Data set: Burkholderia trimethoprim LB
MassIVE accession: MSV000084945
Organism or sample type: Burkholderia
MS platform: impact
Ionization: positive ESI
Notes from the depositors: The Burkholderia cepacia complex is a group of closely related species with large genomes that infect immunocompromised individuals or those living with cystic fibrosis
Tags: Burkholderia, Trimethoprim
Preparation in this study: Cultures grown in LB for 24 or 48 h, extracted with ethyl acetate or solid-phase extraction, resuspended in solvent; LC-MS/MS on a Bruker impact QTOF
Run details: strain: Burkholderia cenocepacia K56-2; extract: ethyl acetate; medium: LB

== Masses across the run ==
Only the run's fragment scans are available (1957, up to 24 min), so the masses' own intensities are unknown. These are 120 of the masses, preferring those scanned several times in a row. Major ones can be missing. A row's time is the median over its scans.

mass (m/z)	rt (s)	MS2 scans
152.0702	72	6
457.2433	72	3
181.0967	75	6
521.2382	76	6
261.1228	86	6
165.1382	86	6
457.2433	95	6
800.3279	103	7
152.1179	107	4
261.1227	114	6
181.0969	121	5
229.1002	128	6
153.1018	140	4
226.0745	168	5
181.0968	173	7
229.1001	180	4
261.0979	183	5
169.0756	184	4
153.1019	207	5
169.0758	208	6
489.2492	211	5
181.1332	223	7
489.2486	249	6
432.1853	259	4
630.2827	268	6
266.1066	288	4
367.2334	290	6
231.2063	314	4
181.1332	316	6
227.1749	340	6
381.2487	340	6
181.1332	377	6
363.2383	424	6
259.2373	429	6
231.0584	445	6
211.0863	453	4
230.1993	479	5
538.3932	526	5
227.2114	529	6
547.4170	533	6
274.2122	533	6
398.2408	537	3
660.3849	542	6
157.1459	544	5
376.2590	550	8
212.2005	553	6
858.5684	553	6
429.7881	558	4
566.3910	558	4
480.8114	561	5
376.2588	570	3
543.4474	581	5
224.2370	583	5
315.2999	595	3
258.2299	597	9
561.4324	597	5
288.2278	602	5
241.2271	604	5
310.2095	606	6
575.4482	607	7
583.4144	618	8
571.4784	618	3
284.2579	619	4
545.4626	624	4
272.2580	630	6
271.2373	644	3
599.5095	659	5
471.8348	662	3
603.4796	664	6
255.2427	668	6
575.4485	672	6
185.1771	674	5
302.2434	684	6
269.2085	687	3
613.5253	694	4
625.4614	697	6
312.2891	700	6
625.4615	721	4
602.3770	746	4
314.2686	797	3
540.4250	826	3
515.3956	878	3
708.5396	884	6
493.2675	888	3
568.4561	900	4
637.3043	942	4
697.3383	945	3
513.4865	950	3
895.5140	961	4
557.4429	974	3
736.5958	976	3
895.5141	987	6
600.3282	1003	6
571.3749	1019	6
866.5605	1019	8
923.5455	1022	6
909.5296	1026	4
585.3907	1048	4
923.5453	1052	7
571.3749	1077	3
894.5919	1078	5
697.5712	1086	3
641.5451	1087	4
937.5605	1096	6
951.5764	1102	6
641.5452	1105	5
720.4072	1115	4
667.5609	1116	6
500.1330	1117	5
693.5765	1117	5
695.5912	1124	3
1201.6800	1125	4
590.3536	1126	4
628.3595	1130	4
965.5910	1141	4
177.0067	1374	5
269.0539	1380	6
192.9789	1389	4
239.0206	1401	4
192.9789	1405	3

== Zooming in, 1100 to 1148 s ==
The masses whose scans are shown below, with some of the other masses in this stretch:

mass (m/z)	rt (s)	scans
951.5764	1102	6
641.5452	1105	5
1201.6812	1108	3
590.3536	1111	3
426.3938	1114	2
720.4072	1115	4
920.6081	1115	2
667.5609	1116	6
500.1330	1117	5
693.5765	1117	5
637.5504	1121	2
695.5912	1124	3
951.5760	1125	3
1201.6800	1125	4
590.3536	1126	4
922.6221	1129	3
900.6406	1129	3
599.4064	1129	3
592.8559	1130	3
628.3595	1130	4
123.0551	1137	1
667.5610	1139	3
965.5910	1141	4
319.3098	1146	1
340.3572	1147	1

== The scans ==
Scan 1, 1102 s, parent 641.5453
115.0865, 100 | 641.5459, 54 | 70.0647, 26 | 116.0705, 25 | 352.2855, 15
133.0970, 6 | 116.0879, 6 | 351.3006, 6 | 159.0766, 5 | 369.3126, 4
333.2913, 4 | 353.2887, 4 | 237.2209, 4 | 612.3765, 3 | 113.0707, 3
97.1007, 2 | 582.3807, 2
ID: Likely formula C37H72N2O6 ([M+H]+, ion C37H73N2O6+). Likely class: Carboxylic acids and derivatives.
Assigned peaks:
- m/z 641.5459 precursor
- m/z 352.2855 C21H38NO3+
- m/z 351.3006 C21H39N2O2+
- m/z 159.0766 C6H11N2O3+
- m/z 133.0970 C5H13N2O2+
- m/z 116.0705 C5H10NO2+
- m/z 115.0865 C5H11N2O+
- m/z 70.0647 C4H8N+

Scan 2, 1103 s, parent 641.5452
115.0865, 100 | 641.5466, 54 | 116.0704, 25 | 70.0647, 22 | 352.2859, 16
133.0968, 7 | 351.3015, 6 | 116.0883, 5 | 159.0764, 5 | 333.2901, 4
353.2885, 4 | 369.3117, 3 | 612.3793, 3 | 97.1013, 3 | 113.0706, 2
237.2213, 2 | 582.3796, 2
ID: Likely formula C37H72N2O6 ([M+H]+, ion C37H73N2O6+). Likely class: Carboxylic acids and derivatives.
Assigned peaks:
- m/z 641.5466 precursor
- m/z 352.2859 C24H36N2+•
- m/z 351.3015 C21H39N2O2+
- m/z 333.2901 C21H37N2O+
- m/z 159.0764 C6H11N2O3+
- m/z 133.0968 C5H13N2O2+
- m/z 116.0704 C5H10NO2+
- m/z 115.0865 C5H11N2O+
- m/z 70.0647 C4H8N+

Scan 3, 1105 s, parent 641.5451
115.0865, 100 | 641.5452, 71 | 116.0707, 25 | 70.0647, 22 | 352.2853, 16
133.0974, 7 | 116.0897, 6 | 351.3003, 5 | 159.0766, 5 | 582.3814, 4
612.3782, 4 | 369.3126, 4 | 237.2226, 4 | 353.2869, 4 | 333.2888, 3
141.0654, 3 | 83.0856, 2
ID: Likely formula C37H72N2O6 ([M+H]+, ion C37H73N2O6+). Likely class: Carboxylic acids and derivatives.
Assigned peaks:
- m/z 641.5452 precursor
- m/z 352.2853 C21H38NO3+
- m/z 351.3003 C21H39N2O2+
- m/z 159.0766 C6H11N2O3+
- m/z 133.0974 C5H13N2O2+
- m/z 116.0707 C5H10NO2+
- m/z 115.0865 C5H11N2O+
- m/z 70.0647 C4H8N+

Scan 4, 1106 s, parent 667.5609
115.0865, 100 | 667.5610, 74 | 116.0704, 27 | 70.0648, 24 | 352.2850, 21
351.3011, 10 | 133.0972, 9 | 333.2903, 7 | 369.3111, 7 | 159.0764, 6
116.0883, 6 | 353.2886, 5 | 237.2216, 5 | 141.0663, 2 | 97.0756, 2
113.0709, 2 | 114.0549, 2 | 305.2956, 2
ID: Likely formula C39H74N2O6 ([M+H]+, ion C39H75N2O6+). Likely class: Carboxylic acids and derivatives.
Assigned peaks:
- m/z 667.5610 precursor
- m/z 369.3111 C21H41N2O3+
- m/z 352.2850 C21H38NO3+
- m/z 351.3011 C21H39N2O2+
- m/z 333.2903 C21H37N2O+
- m/z 237.2216 C16H29O+
- m/z 159.0764 C6H11N2O3+
- m/z 133.0972 C5H13N2O2+
- m/z 116.0704 C5H10NO2+
- m/z 115.0865 C5H11N2O+
- m/z 70.0648 C4H8N+
Possible structures for C39H74N2O6 [M+H]+ (probability):
- CCCCCCC=CCCCCCCCC(O)CC(=O)OC(CCCCCCCCCCCCC)CC(=O)NC(CCCN)C(=O)O (in silico) (0.11)
- none of these (0.89)

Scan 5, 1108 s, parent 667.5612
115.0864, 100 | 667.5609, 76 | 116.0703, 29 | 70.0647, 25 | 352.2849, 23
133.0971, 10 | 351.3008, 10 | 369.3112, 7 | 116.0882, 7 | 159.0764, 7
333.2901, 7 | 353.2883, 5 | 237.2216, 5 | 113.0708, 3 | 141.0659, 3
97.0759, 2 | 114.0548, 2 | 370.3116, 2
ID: Likely formula C39H74N2O6 ([M+H]+, ion C39H75N2O6+). Likely class: Carboxylic acids and derivatives.
Assigned peaks:
- m/z 667.5609 precursor
- m/z 369.3112 C21H41N2O3+
- m/z 352.2849 C21H38NO3+
- m/z 351.3008 C21H39N2O2+
- m/z 333.2901 C21H37N2O+
- m/z 237.2216 C16H29O+
- m/z 159.0764 C6H11N2O3+
- m/z 133.0971 C5H13N2O2+
- m/z 116.0703 C5H10NO2+
- m/z 115.0864 C5H11N2O+
- m/z 70.0647 C4H8N+
Possible structures for C39H74N2O6 [M+H]+ (probability):
- CCCCCCC=CCCCCCCCC(O)CC(=O)OC(CCCCCCCCCCCCC)CC(=O)NC(CCCN)C(=O)O (in silico) (0.11)
- none of these (0.89)

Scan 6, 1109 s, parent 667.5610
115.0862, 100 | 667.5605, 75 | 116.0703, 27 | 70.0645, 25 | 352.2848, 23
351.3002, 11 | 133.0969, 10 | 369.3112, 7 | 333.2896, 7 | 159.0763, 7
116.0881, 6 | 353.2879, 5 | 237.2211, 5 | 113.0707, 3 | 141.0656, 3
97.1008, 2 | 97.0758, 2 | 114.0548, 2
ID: Likely formula C39H74N2O6 ([M+H]+, ion C39H75N2O6+). Likely class: Carboxylic acids and derivatives.
Assigned peaks:
- m/z 667.5605 precursor
- m/z 369.3112 C21H41N2O3+
- m/z 352.2848 C21H38NO3+
- m/z 351.3002 C21H39N2O2+
- m/z 333.2896 C21H37N2O+
- m/z 237.2211 C16H29O+
- m/z 159.0763 C6H11N2O3+
- m/z 133.0969 C5H13N2O2+
- m/z 116.0703 C5H10NO2+
- m/z 115.0862 C5H11N2O+
- m/z 70.0645 C4H8N+
Possible structures for C39H74N2O6 [M+H]+ (probability):
- CCCCCCC=CCCCCCCCC(O)CC(=O)OC(CCCCCCCCCCCCC)CC(=O)NC(CCCN)C(=O)O (in silico) (0.11)
- none of these (0.89)

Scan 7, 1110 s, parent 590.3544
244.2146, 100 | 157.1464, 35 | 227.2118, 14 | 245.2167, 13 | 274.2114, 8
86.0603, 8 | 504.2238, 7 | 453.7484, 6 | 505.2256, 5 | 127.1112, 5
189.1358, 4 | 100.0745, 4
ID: By mass alone: 127.1112 C8H15O+, 86.0603 C4H8NO+. No formula scored well. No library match.

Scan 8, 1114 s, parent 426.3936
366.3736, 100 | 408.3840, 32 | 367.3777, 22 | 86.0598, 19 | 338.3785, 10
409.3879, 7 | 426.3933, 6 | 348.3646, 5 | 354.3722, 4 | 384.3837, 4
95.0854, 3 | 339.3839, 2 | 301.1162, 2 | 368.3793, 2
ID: Likely formula C26H51NO3 ([M+H]+, ion C26H52NO3+).
Assigned peaks:
- m/z 426.3933 precursor
- m/z 408.3840 C26H50NO2+ (H2O lost)
- m/z 366.3736 C24H48NO+ (C2H4O2 lost)
- m/z 338.3785 C23H48N+ (C3H4O3 lost)
- m/z 86.0598 C4H8NO+
Possible structures for C26H51NO3 [M+H]+ (probability):
- CCCCCCCCCCCCCCCCCCCCCC(=O)C(CO)NC(C)=O (in silico) (0.12)
- none of these (0.88)

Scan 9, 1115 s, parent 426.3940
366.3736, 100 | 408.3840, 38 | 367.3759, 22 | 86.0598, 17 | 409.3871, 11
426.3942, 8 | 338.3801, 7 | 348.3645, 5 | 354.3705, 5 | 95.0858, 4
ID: Likely formula C26H51NO3 ([M+H]+, ion C26H52NO3+).
Assigned peaks:
- m/z 426.3942 precursor
- m/z 408.3840 C26H50NO2+ (H2O lost)
- m/z 366.3736 C24H48NO+ (C2H4O2 lost)
- m/z 95.0858 C7H11+
- m/z 86.0598 C4H8NO+
Possible structures for C26H51NO3 [M+H]+ (probability):
- CCCCCCCCCCCCCCCCCCCCCC(=O)C(CO)NC(C)=O (in silico) (0.12)
- none of these (0.88)

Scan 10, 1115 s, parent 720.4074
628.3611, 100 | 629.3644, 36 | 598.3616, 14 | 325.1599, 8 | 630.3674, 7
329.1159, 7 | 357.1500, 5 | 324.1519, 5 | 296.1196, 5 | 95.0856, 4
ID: Formula candidates: C34H62N3O11S+, score 0.13. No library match.

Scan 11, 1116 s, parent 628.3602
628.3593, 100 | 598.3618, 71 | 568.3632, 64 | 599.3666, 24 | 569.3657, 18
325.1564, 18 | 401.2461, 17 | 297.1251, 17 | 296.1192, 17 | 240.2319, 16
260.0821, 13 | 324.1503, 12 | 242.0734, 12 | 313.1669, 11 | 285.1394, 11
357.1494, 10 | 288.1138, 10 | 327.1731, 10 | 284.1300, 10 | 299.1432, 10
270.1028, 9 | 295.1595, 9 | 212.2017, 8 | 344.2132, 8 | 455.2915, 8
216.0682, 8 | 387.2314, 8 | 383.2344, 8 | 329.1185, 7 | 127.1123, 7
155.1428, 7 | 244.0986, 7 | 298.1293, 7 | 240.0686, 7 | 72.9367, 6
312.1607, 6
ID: By mass alone: 155.1428 C10H19O+. No formula scored well. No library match.

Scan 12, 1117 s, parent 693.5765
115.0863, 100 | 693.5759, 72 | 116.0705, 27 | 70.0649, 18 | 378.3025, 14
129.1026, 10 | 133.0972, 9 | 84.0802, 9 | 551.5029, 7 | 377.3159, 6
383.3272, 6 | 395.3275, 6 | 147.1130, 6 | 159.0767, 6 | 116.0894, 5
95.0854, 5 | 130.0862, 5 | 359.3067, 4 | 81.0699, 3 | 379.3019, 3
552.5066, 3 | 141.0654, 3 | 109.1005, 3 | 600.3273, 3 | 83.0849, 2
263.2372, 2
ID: Likely formula C41H76N2O6 ([M+H]+, ion C41H77N2O6+).
Assigned peaks:
- m/z 693.5759 precursor
- m/z 551.5029 C35H67O4+
- m/z 395.3275 C23H43N2O3+
- m/z 383.3272 C22H43N2O3+
- m/z 378.3025 C26H38N2+•
- m/z 377.3159 C23H41N2O2+
- m/z 359.3067 C23H39N2O+
- m/z 159.0767 C6H11N2O3+
- m/z 147.1130 C6H15N2O2+
- m/z 133.0972 C5H13N2O2+
- m/z 130.0862 C6H12NO2+
- m/z 129.1026 C6H13N2O+
- m/z 116.0705 C5H10NO2+
- m/z 115.0863 C5H11N2O+
- m/z 95.0854 C7H11+
- m/z 84.0802 C5H10N+
- m/z 70.0649 C4H8N+

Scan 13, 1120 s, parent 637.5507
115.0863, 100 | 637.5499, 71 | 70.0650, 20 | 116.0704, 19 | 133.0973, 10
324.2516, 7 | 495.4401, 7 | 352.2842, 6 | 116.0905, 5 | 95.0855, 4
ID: Likely formula C38H72N2O5 ([M+H]+, ion C38H73N2O5+). Likely class: Carboxylic acids and derivatives.
Assigned peaks:
- m/z 637.5499 precursor
- m/z 495.4401 C31H59O4+
- m/z 352.2842 C21H38NO3+
- m/z 133.0973 C5H13N2O2+
- m/z 116.0704 C5H10NO2+
- m/z 115.0863 C5H11N2O+
- m/z 95.0855 C7H11+
- m/z 70.0650 C4H8N+
Possible structures for C38H72N2O5 [M+H]+ (probability):
- CCCCCCCCC=CCCCCCCCC(=O)OC(CCCCCCC)CCCCCCC(=O)NC(CCCN)C(=O)O (0.12)
- CCCCCCC=CCCCCCCCC(=O)OC(CCCCCCCC)CCCCCCCC(=O)NC(CCCN)C(=O)O (0.04)
- CCCCCCCCC=CCCCCCCCC(=O)OC(CCCCCCCCCCCC)CC(=O)NC(CCCN)C(=O)O (in silico) (0.04)
- CCCCCCCCC=CCCCCCCCCCC(=O)OC(CCCCCC)CCCCCC(=O)NC(CCCN)C(=O)O (0.03)
- none of these (0.77)

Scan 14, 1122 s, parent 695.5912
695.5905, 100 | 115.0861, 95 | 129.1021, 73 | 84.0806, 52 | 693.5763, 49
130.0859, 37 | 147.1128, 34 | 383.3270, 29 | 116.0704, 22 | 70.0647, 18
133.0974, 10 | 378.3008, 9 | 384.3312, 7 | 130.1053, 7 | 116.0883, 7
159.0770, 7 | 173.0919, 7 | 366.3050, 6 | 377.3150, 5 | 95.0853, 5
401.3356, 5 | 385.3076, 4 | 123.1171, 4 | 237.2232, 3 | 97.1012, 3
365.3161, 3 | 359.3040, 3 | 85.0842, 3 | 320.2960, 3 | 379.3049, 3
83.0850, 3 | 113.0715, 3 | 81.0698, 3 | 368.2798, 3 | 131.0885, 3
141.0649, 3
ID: Likely formula C41H78N2O6 ([M+H]+, ion C41H79N2O6+). Likely class: Carboxylic acids and derivatives.
Assigned peaks:
- m/z 695.5905 precursor
- m/z 383.3270 C22H43N2O3+
- m/z 378.3008 C23H40NO3+
- m/z 377.3150 C23H41N2O2+
- m/z 173.0919 C7H13N2O3+
- m/z 159.0770 C6H11N2O3+
- m/z 147.1128 C6H15N2O2+
- m/z 133.0974 C5H13N2O2+
- m/z 130.0859 C6H12NO2+
- m/z 129.1021 C6H13N2O+
- m/z 116.0704 C5H10NO2+
- m/z 115.0861 C5H11N2O+
- m/z 95.0853 C7H11+
- m/z 84.0806 C5H10N+
- m/z 70.0647 C4H8N+

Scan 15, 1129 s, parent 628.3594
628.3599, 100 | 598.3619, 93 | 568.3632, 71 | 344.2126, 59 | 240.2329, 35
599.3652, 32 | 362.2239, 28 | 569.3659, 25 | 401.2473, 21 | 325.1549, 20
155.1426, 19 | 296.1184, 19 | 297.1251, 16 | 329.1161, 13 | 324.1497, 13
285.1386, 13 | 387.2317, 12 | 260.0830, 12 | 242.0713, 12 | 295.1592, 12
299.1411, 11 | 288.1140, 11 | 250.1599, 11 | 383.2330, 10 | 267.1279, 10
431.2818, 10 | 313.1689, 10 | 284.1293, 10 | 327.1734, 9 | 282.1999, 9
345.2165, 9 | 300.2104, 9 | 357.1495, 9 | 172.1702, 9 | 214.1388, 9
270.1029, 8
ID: By mass alone: 155.1426 C10H19O+. No formula scored well. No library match.

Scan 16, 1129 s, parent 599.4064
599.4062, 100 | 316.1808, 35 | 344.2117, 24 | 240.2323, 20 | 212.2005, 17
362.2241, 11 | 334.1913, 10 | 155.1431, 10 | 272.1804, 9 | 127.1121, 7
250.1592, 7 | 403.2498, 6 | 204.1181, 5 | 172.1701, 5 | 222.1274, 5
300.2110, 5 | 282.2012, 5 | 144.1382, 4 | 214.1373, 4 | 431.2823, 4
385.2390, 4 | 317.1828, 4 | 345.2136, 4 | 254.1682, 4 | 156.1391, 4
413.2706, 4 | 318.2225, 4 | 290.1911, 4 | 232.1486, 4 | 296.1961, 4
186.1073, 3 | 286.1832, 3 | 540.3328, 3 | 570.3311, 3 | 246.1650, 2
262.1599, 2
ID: By mass alone: 155.1431 C10H19O+, 144.1382 C8H18NO+, 127.1121 C8H15O+. No formula scored well. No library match.

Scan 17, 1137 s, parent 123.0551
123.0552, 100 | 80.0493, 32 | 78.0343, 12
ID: [M+H]+ of C6H6N2O; probably Nicotinamide, NC(=O)c1cccnc1 or a near isomer. Likely class: Pyridines and derivatives.
Assigned peaks:
- m/z 123.0552 precursor
- m/z 80.0493 C5H6N+ (HNCO lost)
- m/z 78.0343 C5H4N+ (CH3NO lost)
Possible structures for C6H6N2O [M+H]+ (probability):
- Nicotinamide, NC(=O)c1cccnc1 (0.47)
- none of these (0.53)

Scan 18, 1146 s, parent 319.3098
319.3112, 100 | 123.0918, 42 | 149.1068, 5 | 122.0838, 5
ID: The ion is C21H39N2+.
Assigned peaks:
- m/z 319.3112 precursor
- m/z 149.1068 C9H13N2+
- m/z 123.0918 C7H11N2+
- m/z 122.0838 C7H10N2+•
Possible structures for C21H39N2 [M]+ (probability):
- N,N-dimethyl-1-tetradecylpyridin-1-ium-4-amine, CCCCCCCCCCCCCC[n+]1ccc(N(C)C)cc1 (0.22)
- none of these (0.78)

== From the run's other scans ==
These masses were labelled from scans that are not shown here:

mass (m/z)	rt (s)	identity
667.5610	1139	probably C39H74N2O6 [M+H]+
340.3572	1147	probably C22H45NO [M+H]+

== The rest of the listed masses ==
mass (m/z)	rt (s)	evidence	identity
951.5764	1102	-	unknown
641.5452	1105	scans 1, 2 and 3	probably C37H72N2O6 [M+H]+
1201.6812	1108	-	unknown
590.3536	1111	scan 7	unknown
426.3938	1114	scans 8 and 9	probably C26H51NO3 [M+H]+
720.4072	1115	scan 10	unknown
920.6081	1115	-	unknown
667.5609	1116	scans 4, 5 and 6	probably C39H74N2O6 [M+H]+
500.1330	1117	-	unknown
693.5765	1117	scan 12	probably C41H76N2O6 [M+H]+
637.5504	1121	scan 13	probably C38H72N2O5 [M+H]+
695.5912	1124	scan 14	probably C41H78N2O6 [M+H]+
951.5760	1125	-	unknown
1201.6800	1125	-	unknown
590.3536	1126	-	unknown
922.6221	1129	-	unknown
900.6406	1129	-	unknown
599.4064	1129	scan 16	unknown
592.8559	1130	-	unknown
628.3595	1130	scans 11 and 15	unknown
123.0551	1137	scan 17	likely Nicotinamide or an isomer, C6H6N2O [M+H]+
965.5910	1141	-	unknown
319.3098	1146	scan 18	C21H39N2+